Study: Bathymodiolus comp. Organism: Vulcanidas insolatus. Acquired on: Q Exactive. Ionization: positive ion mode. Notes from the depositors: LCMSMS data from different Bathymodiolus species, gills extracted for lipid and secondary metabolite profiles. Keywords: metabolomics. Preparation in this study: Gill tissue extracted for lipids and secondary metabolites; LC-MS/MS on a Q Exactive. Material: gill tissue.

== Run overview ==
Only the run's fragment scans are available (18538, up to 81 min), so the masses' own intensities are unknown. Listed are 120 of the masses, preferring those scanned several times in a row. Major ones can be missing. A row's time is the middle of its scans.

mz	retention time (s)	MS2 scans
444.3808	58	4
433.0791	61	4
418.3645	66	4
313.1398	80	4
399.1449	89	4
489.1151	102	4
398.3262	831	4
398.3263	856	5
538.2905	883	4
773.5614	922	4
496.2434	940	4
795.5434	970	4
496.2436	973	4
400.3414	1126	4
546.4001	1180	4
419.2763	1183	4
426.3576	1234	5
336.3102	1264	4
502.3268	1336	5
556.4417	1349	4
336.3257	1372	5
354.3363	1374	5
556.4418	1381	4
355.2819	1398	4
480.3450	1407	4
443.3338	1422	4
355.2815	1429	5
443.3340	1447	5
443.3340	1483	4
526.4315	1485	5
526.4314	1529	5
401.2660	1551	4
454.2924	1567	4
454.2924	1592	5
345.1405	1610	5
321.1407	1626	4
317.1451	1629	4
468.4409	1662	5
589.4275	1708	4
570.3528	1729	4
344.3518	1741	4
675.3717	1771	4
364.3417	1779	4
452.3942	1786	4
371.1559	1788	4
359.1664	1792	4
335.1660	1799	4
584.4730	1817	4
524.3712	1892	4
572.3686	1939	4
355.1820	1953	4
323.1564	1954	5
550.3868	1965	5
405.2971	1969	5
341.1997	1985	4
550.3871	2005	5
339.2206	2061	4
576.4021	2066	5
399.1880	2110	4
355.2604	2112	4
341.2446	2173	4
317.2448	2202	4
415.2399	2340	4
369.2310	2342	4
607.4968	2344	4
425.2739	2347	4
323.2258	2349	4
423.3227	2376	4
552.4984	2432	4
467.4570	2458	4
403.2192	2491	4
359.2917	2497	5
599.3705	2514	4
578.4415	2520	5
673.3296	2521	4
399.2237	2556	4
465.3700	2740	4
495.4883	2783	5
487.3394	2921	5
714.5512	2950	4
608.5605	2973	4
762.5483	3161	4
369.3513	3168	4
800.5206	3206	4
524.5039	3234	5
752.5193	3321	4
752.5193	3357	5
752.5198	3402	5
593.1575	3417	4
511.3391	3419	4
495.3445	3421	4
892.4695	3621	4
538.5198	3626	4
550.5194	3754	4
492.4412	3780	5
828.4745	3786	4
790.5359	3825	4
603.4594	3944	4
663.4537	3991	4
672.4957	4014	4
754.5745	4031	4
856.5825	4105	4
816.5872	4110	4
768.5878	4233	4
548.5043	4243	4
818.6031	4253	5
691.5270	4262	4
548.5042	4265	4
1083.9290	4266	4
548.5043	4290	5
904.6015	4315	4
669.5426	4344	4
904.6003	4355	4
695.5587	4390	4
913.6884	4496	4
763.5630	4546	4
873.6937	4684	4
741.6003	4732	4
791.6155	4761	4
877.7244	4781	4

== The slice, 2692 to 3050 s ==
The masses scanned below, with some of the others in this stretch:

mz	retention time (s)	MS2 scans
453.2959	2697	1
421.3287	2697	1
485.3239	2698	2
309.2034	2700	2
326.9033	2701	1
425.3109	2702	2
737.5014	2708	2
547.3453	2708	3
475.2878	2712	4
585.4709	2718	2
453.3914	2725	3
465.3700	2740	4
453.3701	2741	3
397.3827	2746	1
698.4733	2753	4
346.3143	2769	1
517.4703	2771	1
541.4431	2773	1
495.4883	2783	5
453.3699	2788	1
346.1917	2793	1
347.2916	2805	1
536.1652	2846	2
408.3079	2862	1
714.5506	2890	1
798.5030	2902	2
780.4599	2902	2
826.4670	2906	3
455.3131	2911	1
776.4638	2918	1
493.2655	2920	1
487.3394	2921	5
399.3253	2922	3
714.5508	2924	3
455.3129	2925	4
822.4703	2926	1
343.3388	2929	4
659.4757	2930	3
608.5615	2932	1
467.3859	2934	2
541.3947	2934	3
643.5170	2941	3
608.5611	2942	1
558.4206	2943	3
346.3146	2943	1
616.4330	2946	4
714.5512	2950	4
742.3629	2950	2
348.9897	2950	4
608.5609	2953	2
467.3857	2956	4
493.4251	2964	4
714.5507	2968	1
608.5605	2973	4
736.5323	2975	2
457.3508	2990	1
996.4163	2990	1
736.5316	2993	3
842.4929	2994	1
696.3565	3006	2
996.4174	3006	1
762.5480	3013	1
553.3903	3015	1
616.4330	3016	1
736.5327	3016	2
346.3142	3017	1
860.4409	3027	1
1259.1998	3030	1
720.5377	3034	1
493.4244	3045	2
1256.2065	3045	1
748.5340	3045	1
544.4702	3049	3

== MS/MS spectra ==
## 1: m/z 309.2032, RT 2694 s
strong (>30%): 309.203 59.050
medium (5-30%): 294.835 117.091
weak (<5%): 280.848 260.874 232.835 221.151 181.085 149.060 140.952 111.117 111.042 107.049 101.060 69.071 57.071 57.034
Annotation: Tentatively 2,2,4-Trimethyl-1,3-pentadienol diisobutyrate, CC(C)C(=O)OCC(C)(C)C(OC(=O)C(C)C)C(C)C or a related isomer (C16H30O4, [M+Na]+). Estimated probability 0.61.
Annotated peaks:
  57.034 C3H5O+
  59.050 C3H7O+
  111.042 C4H8NaO2+
  111.117 C8H15+
  117.091 C6H13O2+
  309.203 C16H30NaO4+ precursor
Chance of each structure for C16H30O4 [M+Na]+:
  2,2,4-Trimethyl-1,3-pentadienol diisobutyrate, CC(C)C(=O)OCC(C)(C)C(OC(=O)C(C)C)C(C)C, p=0.30
  none of these, p=0.70

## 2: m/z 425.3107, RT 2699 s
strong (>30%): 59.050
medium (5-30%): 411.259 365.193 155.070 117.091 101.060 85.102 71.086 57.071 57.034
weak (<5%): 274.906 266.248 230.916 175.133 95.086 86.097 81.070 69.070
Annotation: [M+H]+ of C21H44O8; probably PPG (7), CC(O)COC(C)COC(C)COC(C)COC(C)COC(C)COC(C)CO or a near isomer. Estimated probability 0.88.
Annotated peaks:
  57.034 C3H5O+
  57.071 C4H9+
  59.050 C3H7O+
  69.070 C5H9+
  71.086 C5H11+
  85.102 C6H13+
  101.060 C5H9O2+
  117.091 C6H13O2+
  155.070 C8H11O3+
Chance of each structure for C21H44O8 [M+H]+:
  PPG (7), CC(O)COC(C)COC(C)COC(C)COC(C)COC(C)COC(C)CO, p=0.26
  CC(O)COCC(C)OCC(C)OCC(C)OCC(C)OCC(C)OCC(C)O, p=0.06
  none of these, p=0.68

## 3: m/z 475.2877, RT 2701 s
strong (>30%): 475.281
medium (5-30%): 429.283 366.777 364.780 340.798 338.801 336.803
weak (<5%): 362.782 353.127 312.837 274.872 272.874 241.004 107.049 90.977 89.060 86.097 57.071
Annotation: Mass differences fit CH2O2 to 429.283. By mass alone: 107.049 C7H7O+, 89.060 C4H9O2+, 86.097 C5H12N+, 57.071 C4H9+.

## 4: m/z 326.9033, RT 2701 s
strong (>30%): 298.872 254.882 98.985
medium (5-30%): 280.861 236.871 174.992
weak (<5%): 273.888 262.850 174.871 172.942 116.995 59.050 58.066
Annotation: Likely inorganic or metal-containing ion. Estimated probability 0.80.

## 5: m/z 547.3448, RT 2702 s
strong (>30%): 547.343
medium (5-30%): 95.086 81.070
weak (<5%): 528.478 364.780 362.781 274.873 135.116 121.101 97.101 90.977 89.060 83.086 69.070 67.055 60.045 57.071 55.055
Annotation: By mass alone: 97.101 C7H13+, 95.086 C7H11+, 89.060 C4H9O2+, 83.086 C6H11+, 81.070 C6H9+, 69.070 C5H9+, 67.055 C5H7+, 60.045 C2H6NO+.

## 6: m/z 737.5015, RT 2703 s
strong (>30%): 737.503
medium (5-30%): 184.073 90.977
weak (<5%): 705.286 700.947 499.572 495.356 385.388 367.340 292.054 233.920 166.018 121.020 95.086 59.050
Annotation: By mass alone: 95.086 C7H11+, 59.050 C3H7O+.

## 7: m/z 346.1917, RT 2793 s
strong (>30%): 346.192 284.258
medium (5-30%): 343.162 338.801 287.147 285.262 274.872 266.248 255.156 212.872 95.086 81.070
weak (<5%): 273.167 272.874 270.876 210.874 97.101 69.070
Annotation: By mass alone: 95.086 C7H11+, 81.070 C6H9+.

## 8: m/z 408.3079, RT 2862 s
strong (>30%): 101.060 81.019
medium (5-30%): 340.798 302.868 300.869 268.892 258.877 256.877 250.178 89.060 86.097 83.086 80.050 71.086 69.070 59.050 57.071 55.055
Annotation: By mass alone: 101.060 C5H9O2+, 89.060 C4H9O2+, 86.097 C5H12N+, 83.086 C6H11+, 80.050 C5H6N+, 71.086 C5H11+, 69.070 C5H9+, 59.050 C3H7O+.

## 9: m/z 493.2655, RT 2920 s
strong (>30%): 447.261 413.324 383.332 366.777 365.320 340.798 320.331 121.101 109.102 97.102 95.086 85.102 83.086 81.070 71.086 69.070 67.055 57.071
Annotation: Best ion formula, uncertain: C24H37N4O7+. This spectrum alone may not be enough to confirm it. Estimated probability 0.56.
Annotated peaks:
  57.071 C4H9+
  67.055 C5H7+
  69.070 C5H9+
  71.086 C5H11+
  81.070 C6H9+
  83.086 C6H11+
  85.102 C6H13+
  95.086 C7H11+
  97.102 C7H13+
  109.102 C8H13+
  121.101 C9H13+
  447.261 C23H35N4O5+ loss of CH2O2

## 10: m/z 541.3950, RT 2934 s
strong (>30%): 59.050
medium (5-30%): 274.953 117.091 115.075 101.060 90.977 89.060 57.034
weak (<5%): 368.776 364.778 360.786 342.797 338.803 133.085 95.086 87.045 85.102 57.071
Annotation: [M+H]+ of C27H56O10; best candidate, uncertain: PPG (9), CC(O)COC(C)COC(C)COC(C)COC(C)COC(C)COC(C)COC(C)COC(C)CO. Estimated probability 0.63.
Annotated peaks:
  57.034 C3H5O+
  59.050 C3H7O+
  89.060 C4H9O2+
  101.060 C5H9O2+
  115.075 C6H11O2+
  117.091 C6H13O2+
  133.085 C6H13O3+
Chance of each structure for C27H56O10 [M+H]+:
  PPG (9), CC(O)COC(C)COC(C)COC(C)COC(C)COC(C)COC(C)COC(C)COC(C)CO, p=0.63
  none of these, p=0.37

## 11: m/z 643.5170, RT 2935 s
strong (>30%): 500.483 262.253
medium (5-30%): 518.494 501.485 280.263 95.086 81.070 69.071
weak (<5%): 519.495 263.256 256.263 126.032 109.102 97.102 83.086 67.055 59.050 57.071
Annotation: Tentatively CCCCCCCCCC=CCCC=CC(O)C(COP(=O)(O)CCN)NC(=O)CCCCCCCCCCCCCCC or a related isomer (C36H71N2O5P, [M+H]+). Estimated probability 0.52. Class: Sphingolipids.
Annotated peaks:
  59.050 C3H7O+
  69.071 C5H9+
  81.070 C6H9+
  95.086 C7H11+
  500.483 C34H62NO+
  518.494 C34H64NO2+
Chance of each structure for C36H71N2O5P [M+H]+:
  CCCCCCCCCC=CCCC=CC(O)C(COP(=O)(O)CCN)NC(=O)CCCCCCCCCCCCCCC, p=0.38
  none of these, p=0.62

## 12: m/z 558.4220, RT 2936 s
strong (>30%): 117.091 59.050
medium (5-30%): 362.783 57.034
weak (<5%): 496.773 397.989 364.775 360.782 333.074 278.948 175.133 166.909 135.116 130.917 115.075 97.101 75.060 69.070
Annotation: [M+NH4]+ of C27H56O10; best candidate, uncertain: PPG (9), CC(O)COC(C)COC(C)COC(C)COC(C)COC(C)COC(C)COC(C)COC(C)CO. Estimated probability 0.58.
Annotated peaks:
  57.034 C3H5O+
  59.050 C3H7O+
  117.091 C6H13O2+
Chance of each structure for C27H56O10 [M+NH4]+:
  PPG (9), CC(O)COC(C)COC(C)COC(C)COC(C)COC(C)COC(C)COC(C)COC(C)CO, p=0.58
  none of these, p=0.42

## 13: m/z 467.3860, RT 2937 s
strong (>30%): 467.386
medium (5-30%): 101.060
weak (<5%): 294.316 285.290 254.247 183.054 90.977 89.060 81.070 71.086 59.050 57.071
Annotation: Best ion formula, uncertain: C30H52NaO2+. This ion alone may not settle the call. Estimated probability 0.76.
Annotated peaks:
  57.071 C4H9+
  59.050 C3H7O+
  71.086 C5H11+
  81.070 C6H9+
  101.060 C5H9O2+
  467.386 C30H52NaO2+ precursor

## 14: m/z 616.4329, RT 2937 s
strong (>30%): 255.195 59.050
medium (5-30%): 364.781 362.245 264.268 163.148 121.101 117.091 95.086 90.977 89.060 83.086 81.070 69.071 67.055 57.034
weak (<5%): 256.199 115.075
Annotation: Best ion formula, uncertain: C33H63NO7P+. This ion alone may not settle the call. Estimated probability 0.83.
Annotated peaks:
  57.034 C3H5O+
  59.050 C3H7O+
  67.055 C5H7+
  69.071 C5H9+
  81.070 C6H9+
  83.086 C6H11+
  95.086 C7H11+
  115.075 C6H11O2+
  117.091 C6H13O2+
  121.101 C9H13+
  163.148 C12H19+
  362.245 C22H34O4+•

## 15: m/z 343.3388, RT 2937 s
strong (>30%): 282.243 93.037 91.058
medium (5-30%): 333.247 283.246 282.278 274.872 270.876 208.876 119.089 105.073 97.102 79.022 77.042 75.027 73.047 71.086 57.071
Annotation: By mass alone: 97.102 C7H13+, 71.086 C5H11+, 57.071 C4H9+.

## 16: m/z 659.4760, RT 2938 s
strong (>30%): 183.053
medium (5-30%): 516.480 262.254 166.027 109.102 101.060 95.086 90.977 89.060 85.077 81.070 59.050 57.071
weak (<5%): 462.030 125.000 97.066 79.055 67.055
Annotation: Tentatively the lipid PE-Cer 33:3;O3 (C35H67N2O7P, [M+H]+). This scan alone may not settle the call. Estimated probability 0.69.
Annotated peaks:
  57.071 C4H9+
  59.050 C3H7O+
  67.055 C5H7+
  81.070 C6H9+
  85.077 C4H9N2+
  95.086 C7H11+
  97.066 C6H9O+
  101.060 C5H9O2+
  109.102 C8H13+
  125.000 C2H6O4P+
  166.027 C4H9NO4P+
  183.053 C4H12N2O4P+
  262.254 C18H32N+
  516.480 C34H62NO2+

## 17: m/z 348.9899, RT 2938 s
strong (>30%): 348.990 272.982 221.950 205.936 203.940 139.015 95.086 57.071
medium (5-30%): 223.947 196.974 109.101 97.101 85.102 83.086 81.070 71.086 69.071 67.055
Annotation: Composition C9H18Cl3NaO4P+; not identified further.

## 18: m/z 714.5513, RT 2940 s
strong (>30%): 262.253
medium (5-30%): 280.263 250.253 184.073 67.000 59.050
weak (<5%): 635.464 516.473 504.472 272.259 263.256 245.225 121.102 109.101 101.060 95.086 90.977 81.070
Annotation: Composition C40H76NO9+; not identified further.

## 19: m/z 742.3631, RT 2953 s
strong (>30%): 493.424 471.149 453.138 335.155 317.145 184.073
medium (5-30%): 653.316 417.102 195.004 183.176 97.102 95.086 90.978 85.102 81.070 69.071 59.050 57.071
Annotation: By mass alone: 97.102 C7H13+, 95.086 C7H11+, 85.102 C6H13+, 81.070 C6H9+, 69.071 C5H9+.

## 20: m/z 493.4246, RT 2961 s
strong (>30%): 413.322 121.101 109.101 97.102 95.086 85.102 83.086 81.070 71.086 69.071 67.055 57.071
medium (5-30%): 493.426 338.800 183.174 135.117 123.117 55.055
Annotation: Best ion formula, uncertain: C31H57O4+.
Annotated peaks:
  55.055 C4H7+
  57.071 C4H9+
  67.055 C5H7+
  69.071 C5H9+
  71.086 C5H11+
  81.070 C6H9+
  83.086 C6H11+
  85.102 C6H13+
  95.086 C7H11+
  97.102 C7H13+
  109.101 C8H13+
  121.101 C9H13+
  123.117 C9H15+
  135.117 C10H15+
  183.174 C12H23O+
  493.426 C31H57O4+ precursor

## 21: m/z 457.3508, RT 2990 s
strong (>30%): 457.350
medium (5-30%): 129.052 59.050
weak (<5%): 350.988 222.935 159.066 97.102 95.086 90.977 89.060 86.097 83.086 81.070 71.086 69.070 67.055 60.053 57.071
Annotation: By mass alone: 159.066 C7H11O4+, 97.102 C7H13+, 95.086 C7H11+, 89.060 C4H9O2+, 86.097 C5H12N+, 83.086 C6H11+, 81.070 C6H9+, 71.086 C5H11+, 69.070 C5H9+, 67.055 C5H7+.

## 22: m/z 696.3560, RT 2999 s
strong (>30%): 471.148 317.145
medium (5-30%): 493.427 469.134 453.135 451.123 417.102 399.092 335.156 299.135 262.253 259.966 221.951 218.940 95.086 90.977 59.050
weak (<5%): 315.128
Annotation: By mass alone: 95.086 C7H11+, 59.050 C3H7O+.

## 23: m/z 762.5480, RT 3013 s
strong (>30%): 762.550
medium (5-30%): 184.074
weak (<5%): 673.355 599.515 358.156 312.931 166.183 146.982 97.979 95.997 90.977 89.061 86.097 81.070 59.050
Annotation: By mass alone: 86.097 C5H12N+, 81.070 C6H9+.

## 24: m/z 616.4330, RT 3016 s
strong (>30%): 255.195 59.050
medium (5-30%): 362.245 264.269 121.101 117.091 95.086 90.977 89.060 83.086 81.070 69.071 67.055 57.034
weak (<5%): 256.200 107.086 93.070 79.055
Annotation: Tentatively the lipid PE 28:1 (C33H64NO8P, [M+H-H2O]+). This ion alone may not settle the call. Estimated probability 0.53.
Annotated peaks:
  57.034 C3H5O+
  59.050 C3H7O+
  67.055 C5H7+
  69.071 C5H9+
  81.070 C6H9+
  83.086 C6H11+
  93.070 C7H9+
  95.086 C7H11+
  107.086 C8H11+
  117.091 C6H13O2+
  121.101 C9H13+
  255.195 C15H27O3+
  264.269 C18H34N+
  362.245 C22H34O4+•

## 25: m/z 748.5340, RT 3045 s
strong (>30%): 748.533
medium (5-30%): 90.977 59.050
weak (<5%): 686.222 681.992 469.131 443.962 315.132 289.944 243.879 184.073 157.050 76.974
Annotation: By mass alone: 157.050 C7H9O4+, 59.050 C3H7O+.

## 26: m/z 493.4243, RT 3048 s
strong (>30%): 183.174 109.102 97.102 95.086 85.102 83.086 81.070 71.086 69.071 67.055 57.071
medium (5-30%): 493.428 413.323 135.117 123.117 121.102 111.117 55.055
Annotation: Best ion formula, uncertain: C31H57O4+.
Annotated peaks:
  55.055 C4H7+
  57.071 C4H9+
  67.055 C5H7+
  69.071 C5H9+
  71.086 C5H11+
  81.070 C6H9+
  83.086 C6H11+
  85.102 C6H13+
  95.086 C7H11+
  97.102 C7H13+
  109.102 C8H13+
  111.117 C8H15+
  121.102 C9H13+
  123.117 C9H15+
  135.117 C10H15+
  183.174 C12H23O+
  493.428 C31H57O4+ precursor

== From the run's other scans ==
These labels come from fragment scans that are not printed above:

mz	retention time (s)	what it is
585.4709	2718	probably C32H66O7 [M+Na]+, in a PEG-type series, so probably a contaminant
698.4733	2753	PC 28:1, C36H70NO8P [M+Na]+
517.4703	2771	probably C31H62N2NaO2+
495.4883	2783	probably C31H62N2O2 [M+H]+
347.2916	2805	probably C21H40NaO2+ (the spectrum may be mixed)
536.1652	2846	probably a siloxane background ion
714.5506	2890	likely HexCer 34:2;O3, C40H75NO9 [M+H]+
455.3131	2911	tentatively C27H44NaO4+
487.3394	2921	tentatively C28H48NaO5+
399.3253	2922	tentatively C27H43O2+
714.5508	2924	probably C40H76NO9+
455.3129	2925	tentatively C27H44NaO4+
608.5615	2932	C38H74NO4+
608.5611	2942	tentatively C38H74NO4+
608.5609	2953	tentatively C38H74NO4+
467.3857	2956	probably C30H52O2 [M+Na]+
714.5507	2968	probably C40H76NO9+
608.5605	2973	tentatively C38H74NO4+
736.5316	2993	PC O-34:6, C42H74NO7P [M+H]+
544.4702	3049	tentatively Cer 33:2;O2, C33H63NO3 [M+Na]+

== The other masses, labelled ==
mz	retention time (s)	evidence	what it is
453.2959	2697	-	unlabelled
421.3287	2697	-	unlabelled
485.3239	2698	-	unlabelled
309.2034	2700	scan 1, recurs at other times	tentatively 2,2,4-Trimethyl-1,3-pentadienol diisobutyrate or an isomer, C16H30O4 [M+Na]+, usually a lab contaminant (perhaps background, or a peak's tail)
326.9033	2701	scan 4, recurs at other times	probably an inorganic or metal-containing ion (perhaps background, or a peak's tail)
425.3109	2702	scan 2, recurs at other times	likely PPG (7) or an isomer, C21H44O8 [M+H]+, usually a lab contaminant (perhaps background, or a peak's tail)
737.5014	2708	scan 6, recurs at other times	unlabelled (perhaps background, or a peak's tail)
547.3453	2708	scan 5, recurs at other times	unlabelled (perhaps background, or a peak's tail)
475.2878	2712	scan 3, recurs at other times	unlabelled (perhaps background, or a peak's tail)
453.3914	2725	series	likely an ethoxylated polymer, one of a series with steps of C2H4O
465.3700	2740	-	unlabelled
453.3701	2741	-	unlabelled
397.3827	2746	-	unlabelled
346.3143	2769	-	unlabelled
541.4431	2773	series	likely an ethoxylated polymer, one of a series with steps of C2H4O
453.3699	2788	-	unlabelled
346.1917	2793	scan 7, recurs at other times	unlabelled (perhaps background, or a peak's tail)
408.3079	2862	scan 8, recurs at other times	unlabelled (perhaps background, or a peak's tail)
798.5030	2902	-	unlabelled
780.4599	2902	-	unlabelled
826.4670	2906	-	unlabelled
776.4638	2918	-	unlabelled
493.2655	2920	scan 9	tentatively C24H37N4O7+
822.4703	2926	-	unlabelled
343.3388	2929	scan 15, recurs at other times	unlabelled (perhaps background, or a peak's tail)
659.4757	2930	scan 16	tentatively PE-Cer 33:3;O3, C35H67N2O7P [M+H]+
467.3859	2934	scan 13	tentatively C30H52NaO2+
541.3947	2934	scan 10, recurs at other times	tentatively PPG (9), C27H56O10 [M+H]+, usually a lab contaminant (perhaps background, or a peak's tail)
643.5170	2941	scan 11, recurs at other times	tentatively CCCCCCCCCC=CCCC=CC(O)C(COP(=O)(O)CCN)NC(=O)CCCCCCCCCCCCCCC or an isomer, C36H71N2O5P [M+H]+ (perhaps background, or a peak's tail)
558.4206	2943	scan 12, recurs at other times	tentatively PPG (9), C27H56O10 [M+NH4]+, usually a lab contaminant (perhaps background, or a peak's tail)
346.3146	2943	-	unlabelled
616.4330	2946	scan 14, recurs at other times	tentatively C33H63NO7P+ (perhaps background, or a peak's tail)
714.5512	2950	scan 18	probably C40H76NO9+
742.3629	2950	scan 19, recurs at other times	unlabelled (perhaps background, or a peak's tail)
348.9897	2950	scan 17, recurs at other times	probably C9H18Cl3NaO4P+ (perhaps background, or a peak's tail)
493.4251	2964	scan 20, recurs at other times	tentatively C31H57O4+ (perhaps background, or a peak's tail)
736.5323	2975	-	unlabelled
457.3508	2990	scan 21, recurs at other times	unlabelled (perhaps background, or a peak's tail)
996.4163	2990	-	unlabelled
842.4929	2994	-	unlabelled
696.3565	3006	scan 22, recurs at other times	unlabelled (perhaps background, or a peak's tail)
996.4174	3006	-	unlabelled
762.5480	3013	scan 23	unlabelled
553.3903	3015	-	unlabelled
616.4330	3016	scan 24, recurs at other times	tentatively PE 28:1, C33H64NO8P [M+H-H2O]+ (perhaps background, or a peak's tail)
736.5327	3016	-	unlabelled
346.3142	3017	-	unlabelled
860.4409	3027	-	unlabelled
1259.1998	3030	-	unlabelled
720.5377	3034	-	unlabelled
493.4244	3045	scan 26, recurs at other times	tentatively C31H57O4+ (perhaps background, or a peak's tail)
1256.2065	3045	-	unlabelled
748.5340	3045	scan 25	unlabelled